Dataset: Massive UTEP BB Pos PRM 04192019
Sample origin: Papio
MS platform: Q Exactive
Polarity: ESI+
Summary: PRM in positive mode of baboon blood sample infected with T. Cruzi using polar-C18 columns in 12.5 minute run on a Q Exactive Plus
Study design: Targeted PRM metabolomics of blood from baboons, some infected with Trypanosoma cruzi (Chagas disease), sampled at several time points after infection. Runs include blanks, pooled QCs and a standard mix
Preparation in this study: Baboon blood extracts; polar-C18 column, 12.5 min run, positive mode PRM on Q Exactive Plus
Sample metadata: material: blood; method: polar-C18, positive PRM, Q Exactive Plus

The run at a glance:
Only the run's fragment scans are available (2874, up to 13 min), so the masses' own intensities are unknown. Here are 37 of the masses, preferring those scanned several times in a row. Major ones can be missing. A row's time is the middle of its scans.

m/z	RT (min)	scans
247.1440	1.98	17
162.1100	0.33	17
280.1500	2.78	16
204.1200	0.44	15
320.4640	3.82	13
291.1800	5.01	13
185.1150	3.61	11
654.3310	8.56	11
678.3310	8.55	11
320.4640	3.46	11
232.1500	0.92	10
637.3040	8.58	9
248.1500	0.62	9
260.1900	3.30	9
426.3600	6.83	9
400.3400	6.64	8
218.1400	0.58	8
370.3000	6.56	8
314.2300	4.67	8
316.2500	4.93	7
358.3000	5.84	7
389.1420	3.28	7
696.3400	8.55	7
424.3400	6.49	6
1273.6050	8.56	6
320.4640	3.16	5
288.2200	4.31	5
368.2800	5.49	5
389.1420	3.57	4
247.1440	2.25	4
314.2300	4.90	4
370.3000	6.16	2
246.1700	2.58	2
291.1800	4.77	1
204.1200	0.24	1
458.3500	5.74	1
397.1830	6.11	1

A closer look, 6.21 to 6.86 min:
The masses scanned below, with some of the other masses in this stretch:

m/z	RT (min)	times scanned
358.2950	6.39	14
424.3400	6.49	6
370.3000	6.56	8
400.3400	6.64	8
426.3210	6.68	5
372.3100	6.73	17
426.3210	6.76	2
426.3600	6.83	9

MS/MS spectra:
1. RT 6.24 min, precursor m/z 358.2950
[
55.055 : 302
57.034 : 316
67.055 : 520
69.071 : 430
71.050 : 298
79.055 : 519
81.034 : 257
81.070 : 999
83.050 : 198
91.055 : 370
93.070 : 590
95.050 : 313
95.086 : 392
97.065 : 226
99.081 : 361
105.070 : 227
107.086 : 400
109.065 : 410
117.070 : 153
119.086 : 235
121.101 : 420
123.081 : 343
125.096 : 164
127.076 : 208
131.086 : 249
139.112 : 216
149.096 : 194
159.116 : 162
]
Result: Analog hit: 14-hydroxy-14-(hydroxymethyl)-5,9-dimethyltetracyclo[11.2.1.0,.0,]hexadecane-5-carboxylic acid | CC1(C(=O)O)CCCC2(C)C3CCC4CC3(CCC12)CC4(O)CO | [M+NH4]+ | delta +4.0313 | +H4. 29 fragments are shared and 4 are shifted. Likely C20H36O4, observed as [M+NH4]+. The link is tentative.
Peaks:
- 55.055 C4H7+
- 57.034 C3H5O+
- 67.055 C5H7+
- 69.071 C5H9+
- 71.050 C4H7O+
- 79.055 C6H7+
- 81.070 C6H9+
- 83.050 C5H7O+
- 91.055 C7H7+
- 93.070 C7H9+
- 95.050 C6H7O+
- 95.086 C7H11+
- 97.065 C6H9O+
- 99.081 C6H11O+
- 105.070 C8H9+
- 107.086 C8H11+
- 109.065 C7H9O+
- 117.070 C9H9+
- 119.086 C9H11+
- 121.101 C9H13+
- 123.081 C8H11O+
- 125.096 C8H13O+
- 131.086 C10H11+
- 139.112 C9H15O+
- 159.116 C12H15+

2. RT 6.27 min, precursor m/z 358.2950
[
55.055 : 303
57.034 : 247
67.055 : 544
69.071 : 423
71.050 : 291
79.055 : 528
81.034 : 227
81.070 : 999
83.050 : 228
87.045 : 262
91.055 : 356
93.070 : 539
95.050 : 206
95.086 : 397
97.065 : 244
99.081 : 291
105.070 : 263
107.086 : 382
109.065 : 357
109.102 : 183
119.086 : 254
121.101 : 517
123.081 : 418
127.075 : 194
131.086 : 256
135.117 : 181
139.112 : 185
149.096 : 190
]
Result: Ion formula C20H40NO4+; adduct and structure open.
Peaks:
- 55.055 C4H7+
- 57.034 C3H5O+
- 67.055 C5H7+
- 69.071 C5H9+
- 71.050 C4H7O+
- 79.055 C6H7+
- 81.034 C5H5O+
- 81.070 C6H9+
- 83.050 C5H7O+
- 87.045 C4H7O2+
- 91.055 C7H7+
- 93.070 C7H9+
- 95.050 C6H7O+
- 95.086 C7H11+
- 97.065 C6H9O+
- 99.081 C6H11O+
- 105.070 C8H9+
- 107.086 C8H11+
- 109.065 C7H9O+
- 109.102 C8H13+
- 119.086 C9H11+
- 121.101 C9H13+
- 123.081 C8H11O+
- 127.075 C7H11O2+
- 131.086 C10H11+
- 135.117 C10H15+
- 139.112 C9H15O+
- 149.096 C10H13O+

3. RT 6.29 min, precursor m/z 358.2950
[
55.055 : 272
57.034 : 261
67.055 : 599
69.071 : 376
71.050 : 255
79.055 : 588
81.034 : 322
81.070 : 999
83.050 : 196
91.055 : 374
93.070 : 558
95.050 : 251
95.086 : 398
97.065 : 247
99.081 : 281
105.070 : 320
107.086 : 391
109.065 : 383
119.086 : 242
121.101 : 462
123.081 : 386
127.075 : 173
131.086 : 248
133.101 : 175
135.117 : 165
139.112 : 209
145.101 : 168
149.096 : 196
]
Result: Level 3: related to the [M+NH4]+ ion of 14-hydroxy-14-(hydroxymethyl)-5,9-dimethyltetracyclo[11.2.1.0,.0,]hexadecane-5-carboxylic acid, CC1(C(=O)O)CCCC2(C)C3CCC4CC3(CCC12)CC4(O)CO, with +H4 (+4.0313 Da). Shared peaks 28, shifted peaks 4. Ion C20H40NO4+, neutral C20H36O4. The scaffold is a hypothesis.
Peaks:
- 55.055 C4H7+
- 57.034 C3H5O+
- 67.055 C5H7+
- 69.071 C5H9+
- 71.050 C4H7O+
- 79.055 C6H7+
- 81.070 C6H9+
- 83.050 C5H7O+
- 91.055 C7H7+
- 93.070 C7H9+
- 95.050 C6H7O+
- 95.086 C7H11+
- 97.065 C6H9O+
- 99.081 C6H11O+
- 105.070 C8H9+
- 107.086 C8H11+
- 109.065 C7H9O+
- 119.086 C9H11+
- 121.101 C9H13+
- 123.081 C8H11O+
- 131.086 C10H11+
- 133.101 C10H13+
- 135.117 C10H15+
- 139.112 C9H15O+
- 145.101 C11H13+

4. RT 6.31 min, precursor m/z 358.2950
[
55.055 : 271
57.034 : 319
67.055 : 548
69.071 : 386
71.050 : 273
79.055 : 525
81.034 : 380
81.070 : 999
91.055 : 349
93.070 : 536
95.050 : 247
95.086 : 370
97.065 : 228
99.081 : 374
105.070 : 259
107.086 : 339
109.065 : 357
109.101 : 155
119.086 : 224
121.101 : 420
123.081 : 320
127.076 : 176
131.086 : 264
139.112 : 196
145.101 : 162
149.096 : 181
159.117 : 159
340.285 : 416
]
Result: Ion formula C20H40NO4+; adduct and structure open.
Peaks:
- 55.055 C4H7+
- 57.034 C3H5O+
- 67.055 C5H7+
- 69.071 C5H9+
- 71.050 C4H7O+
- 79.055 C6H7+
- 81.034 C5H5O+
- 81.070 C6H9+
- 91.055 C7H7+
- 93.070 C7H9+
- 95.050 C6H7O+
- 95.086 C7H11+
- 97.065 C6H9O+
- 99.081 C6H11O+
- 105.070 C8H9+
- 107.086 C8H11+
- 109.065 C7H9O+
- 109.101 C8H13+
- 119.086 C9H11+
- 121.101 C9H13+
- 123.081 C8H11O+
- 127.076 C7H11O2+
- 131.086 C10H11+
- 139.112 C9H15O+
- 145.101 C11H13+
- 149.096 C10H13O+
- 159.117 C12H15+
- 340.285 C20H38NO3+ (H2O lost)

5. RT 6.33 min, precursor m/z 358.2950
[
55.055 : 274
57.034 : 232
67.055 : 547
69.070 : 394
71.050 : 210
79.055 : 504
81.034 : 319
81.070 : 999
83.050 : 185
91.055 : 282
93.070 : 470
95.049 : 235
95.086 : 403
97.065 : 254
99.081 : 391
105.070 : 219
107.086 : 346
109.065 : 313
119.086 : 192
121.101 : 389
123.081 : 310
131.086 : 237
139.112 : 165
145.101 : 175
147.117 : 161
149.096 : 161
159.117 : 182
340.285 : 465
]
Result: Ion formula C20H40NO4+; adduct and structure open.
Peaks:
- 55.055 C4H7+
- 57.034 C3H5O+
- 67.055 C5H7+
- 69.070 C5H9+
- 71.050 C4H7O+
- 79.055 C6H7+
- 81.034 C5H5O+
- 81.070 C6H9+
- 83.050 C5H7O+
- 91.055 C7H7+
- 93.070 C7H9+
- 95.049 C6H7O+
- 95.086 C7H11+
- 97.065 C6H9O+
- 99.081 C6H11O+
- 105.070 C8H9+
- 107.086 C8H11+
- 109.065 C7H9O+
- 119.086 C9H11+
- 121.101 C9H13+
- 123.081 C8H11O+
- 131.086 C10H11+
- 139.112 C9H15O+
- 145.101 C11H13+
- 147.117 C11H15+
- 149.096 C10H13O+
- 159.117 C12H15+
- 340.285 C20H38NO3+ (H2O lost)

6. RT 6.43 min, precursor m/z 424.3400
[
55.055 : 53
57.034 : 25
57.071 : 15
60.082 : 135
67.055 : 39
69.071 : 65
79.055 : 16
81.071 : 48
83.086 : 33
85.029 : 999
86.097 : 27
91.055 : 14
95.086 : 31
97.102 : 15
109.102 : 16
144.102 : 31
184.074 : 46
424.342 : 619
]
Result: Ion formula C25H46NO4+; adduct and structure open.
Peaks:
- 55.055 C4H7+
- 60.082 C3H10N+
- 69.071 C5H9+
- 81.071 C6H9+
- 85.029 C4H5O2+
- 424.342 C25H46NO4+ precursor

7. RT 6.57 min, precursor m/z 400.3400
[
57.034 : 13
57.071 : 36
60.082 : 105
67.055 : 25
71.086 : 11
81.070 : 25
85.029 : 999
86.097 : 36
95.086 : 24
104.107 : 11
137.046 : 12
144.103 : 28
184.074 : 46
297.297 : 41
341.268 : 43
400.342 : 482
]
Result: Ion formula C23H46NO4+; adduct and structure open.
Peaks:
- 60.082 C3H10N+
- 85.029 C4H5O2+
- 341.268 C20H37O4+ (C3H9N lost)
- 400.342 C23H46NO4+ precursor

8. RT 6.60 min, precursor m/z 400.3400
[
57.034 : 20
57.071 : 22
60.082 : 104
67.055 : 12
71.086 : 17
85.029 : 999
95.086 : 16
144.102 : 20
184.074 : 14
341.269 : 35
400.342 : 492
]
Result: Ion formula C23H46NO4+; adduct and structure open.
Peaks:
- 60.082 C3H10N+
- 85.029 C4H5O2+
- 400.342 C23H46NO4+ precursor

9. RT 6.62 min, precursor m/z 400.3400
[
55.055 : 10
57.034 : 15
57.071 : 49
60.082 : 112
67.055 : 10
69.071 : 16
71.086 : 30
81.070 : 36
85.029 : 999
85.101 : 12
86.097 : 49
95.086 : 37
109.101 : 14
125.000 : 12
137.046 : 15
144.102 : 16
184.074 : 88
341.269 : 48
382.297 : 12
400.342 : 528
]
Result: Ion formula C23H46NO4+; adduct and structure open.
Peaks:
- 57.071 C4H9+
- 60.082 C3H10N+
- 85.029 C4H5O2+
- 86.097 C5H12N+
- 341.269 C20H37O4+ (C3H9N lost)
- 400.342 C23H46NO4+ precursor

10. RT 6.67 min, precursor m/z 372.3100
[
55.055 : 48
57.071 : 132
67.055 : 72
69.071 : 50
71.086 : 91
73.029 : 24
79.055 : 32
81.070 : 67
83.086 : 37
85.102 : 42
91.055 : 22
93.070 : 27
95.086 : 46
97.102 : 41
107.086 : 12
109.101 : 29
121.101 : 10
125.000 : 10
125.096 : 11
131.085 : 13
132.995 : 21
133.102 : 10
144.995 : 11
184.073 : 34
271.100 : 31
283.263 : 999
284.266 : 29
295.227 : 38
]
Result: Ion formula C21H42NO4+; adduct and structure open.
Peaks:
- 55.055 C4H7+
- 57.071 C4H9+
- 67.055 C5H7+
- 69.071 C5H9+
- 71.086 C5H11+
- 81.070 C6H9+
- 85.102 C6H13+
- 95.086 C7H11+
- 97.102 C7H13+
- 283.263 C18H35O2+ (C3H7NO2 lost)

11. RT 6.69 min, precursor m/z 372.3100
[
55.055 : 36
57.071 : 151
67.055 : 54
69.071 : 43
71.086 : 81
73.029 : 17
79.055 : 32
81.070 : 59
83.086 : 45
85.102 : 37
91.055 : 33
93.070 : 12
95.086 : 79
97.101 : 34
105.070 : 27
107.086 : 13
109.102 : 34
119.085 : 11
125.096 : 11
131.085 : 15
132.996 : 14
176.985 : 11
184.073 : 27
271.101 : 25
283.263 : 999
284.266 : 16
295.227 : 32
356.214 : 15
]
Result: Ion formula C21H42NO4+; adduct and structure open.
Peaks:
- 57.071 C4H9+
- 67.055 C5H7+
- 69.071 C5H9+
- 71.086 C5H11+
- 81.070 C6H9+
- 83.086 C6H11+
- 95.086 C7H11+
- 283.263 C18H35O2+ (C3H7NO2 lost)

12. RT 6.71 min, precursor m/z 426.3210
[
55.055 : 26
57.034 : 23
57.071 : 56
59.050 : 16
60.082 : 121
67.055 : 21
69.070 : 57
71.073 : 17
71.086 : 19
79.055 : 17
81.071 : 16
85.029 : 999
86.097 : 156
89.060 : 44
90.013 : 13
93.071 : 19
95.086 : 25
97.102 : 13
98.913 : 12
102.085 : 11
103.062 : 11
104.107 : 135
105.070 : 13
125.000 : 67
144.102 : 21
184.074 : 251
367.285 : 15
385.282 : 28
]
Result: Fragments are those of a acylcarnitine. Mass fits CAR 17:2;O, C24H43NO5, as [M+H]+.
Peaks:
- 57.071 C4H9+
- 60.082 C3H10N+
- 69.070 C5H9+
- 85.029 C4H5O2+
- 86.097 C5H12N+
- 104.107 C5H14NO+

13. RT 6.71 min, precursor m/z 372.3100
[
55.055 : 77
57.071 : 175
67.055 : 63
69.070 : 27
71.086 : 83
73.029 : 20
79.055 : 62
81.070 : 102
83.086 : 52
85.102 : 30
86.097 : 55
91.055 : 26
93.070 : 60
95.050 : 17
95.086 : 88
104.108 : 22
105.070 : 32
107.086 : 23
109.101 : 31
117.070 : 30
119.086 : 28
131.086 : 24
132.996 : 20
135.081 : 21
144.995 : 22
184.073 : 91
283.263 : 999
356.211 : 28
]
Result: Ion formula C21H42NO4+; adduct and structure open.
Peaks:
- 55.055 C4H7+
- 57.071 C4H9+
- 67.055 C5H7+
- 71.086 C5H11+
- 79.055 C6H7+
- 81.070 C6H9+
- 83.086 C6H11+
- 86.097 C5H12N+
- 93.070 C7H9+
- 95.086 C7H11+
- 283.263 C18H35O2+ (C3H7NO2 lost)

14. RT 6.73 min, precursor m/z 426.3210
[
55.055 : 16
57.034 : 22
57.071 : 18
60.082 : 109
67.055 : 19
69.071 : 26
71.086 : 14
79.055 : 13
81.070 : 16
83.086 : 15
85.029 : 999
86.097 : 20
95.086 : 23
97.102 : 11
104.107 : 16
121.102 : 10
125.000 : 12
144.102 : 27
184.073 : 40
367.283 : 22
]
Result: CAR 17:2;O, C24H43NO5, [M+H]+; acylcarnitine by its class-specific fragments.
Peaks:
- 60.082 C3H10N+
- 85.029 C4H5O2+

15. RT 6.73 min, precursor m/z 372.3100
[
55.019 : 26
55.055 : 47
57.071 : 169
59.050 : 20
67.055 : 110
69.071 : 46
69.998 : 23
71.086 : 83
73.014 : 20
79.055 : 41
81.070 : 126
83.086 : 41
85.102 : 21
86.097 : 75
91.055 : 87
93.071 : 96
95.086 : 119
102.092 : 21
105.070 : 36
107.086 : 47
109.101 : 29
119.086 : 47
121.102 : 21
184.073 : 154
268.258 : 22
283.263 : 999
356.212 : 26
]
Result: Ion formula C21H42NO4+; adduct and structure open.
Peaks:
- 55.055 C4H7+
- 57.071 C4H9+
- 67.055 C5H7+
- 69.071 C5H9+
- 71.086 C5H11+
- 79.055 C6H7+
- 81.070 C6H9+
- 83.086 C6H11+
- 86.097 C5H12N+
- 91.055 C7H7+
- 93.071 C7H9+
- 95.086 C7H11+
- 107.086 C8H11+
- 119.086 C9H11+
- 283.263 C18H35O2+ (C3H7NO2 lost)

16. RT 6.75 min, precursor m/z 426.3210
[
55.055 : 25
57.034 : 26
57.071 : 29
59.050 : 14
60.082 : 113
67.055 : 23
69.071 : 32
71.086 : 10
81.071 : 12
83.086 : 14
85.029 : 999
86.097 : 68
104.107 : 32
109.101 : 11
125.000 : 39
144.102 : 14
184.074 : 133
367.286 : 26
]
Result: Fragments are those of a acylcarnitine. Mass fits CAR 17:2;O, C24H43NO5, as [M+H]+.
Peaks:
- 60.082 C3H10N+
- 85.029 C4H5O2+
- 86.097 C5H12N+

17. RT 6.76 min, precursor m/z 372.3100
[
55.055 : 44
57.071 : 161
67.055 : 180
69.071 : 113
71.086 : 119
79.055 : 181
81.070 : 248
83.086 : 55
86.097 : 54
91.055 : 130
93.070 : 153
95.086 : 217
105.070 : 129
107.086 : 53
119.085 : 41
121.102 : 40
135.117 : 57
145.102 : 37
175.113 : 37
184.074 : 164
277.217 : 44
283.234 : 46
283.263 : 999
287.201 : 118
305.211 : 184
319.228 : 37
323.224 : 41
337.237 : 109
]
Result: Ion formula C21H42NO4+; adduct and structure open.
Peaks:
- 55.055 C4H7+
- 57.071 C4H9+
- 67.055 C5H7+
- 69.071 C5H9+
- 71.086 C5H11+
- 79.055 C6H7+
- 81.070 C6H9+
- 83.086 C6H11+
- 86.097 C5H12N+
- 91.055 C7H7+
- 93.070 C7H9+
- 95.086 C7H11+
- 105.070 C8H9+
- 107.086 C8H11+
- 119.085 C9H11+
- 135.117 C10H15+
- 277.217 C18H29O2+
- 283.263 C18H35O2+ (C3H7NO2 lost)

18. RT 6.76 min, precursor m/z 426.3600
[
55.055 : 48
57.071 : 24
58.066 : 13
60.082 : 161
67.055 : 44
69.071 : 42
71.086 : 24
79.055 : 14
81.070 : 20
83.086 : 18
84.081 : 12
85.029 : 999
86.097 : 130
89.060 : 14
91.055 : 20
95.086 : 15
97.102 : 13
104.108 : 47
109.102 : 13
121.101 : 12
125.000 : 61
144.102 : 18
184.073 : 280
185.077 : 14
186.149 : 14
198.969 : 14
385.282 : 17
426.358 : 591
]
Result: Ion formula C25H48NO4+; adduct and structure open.
Peaks:
- 55.055 C4H7+
- 60.082 C3H10N+
- 67.055 C5H7+
- 69.071 C5H9+
- 85.029 C4H5O2+
- 86.097 C5H12N+
- 104.108 C5H14NO+
- 426.358 C25H48NO4+ precursor

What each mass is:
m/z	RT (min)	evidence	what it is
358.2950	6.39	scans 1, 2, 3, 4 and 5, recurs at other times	probably C20H36O4 [M+NH4]+ (perhaps background, or a peak's tail)
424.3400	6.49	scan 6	C25H46NO4+
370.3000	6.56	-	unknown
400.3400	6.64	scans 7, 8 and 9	C23H46NO4+
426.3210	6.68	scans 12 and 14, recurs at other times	CAR 17:2;O, C24H43NO5 [M+H]+ (perhaps background, or a peak's tail)
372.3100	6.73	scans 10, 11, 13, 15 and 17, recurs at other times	C21H42NO4+ (perhaps background, or a peak's tail)
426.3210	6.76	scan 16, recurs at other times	CAR 17:2;O, C24H43NO5 [M+H]+ (perhaps background, or a peak's tail)
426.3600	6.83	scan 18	C25H48NO4+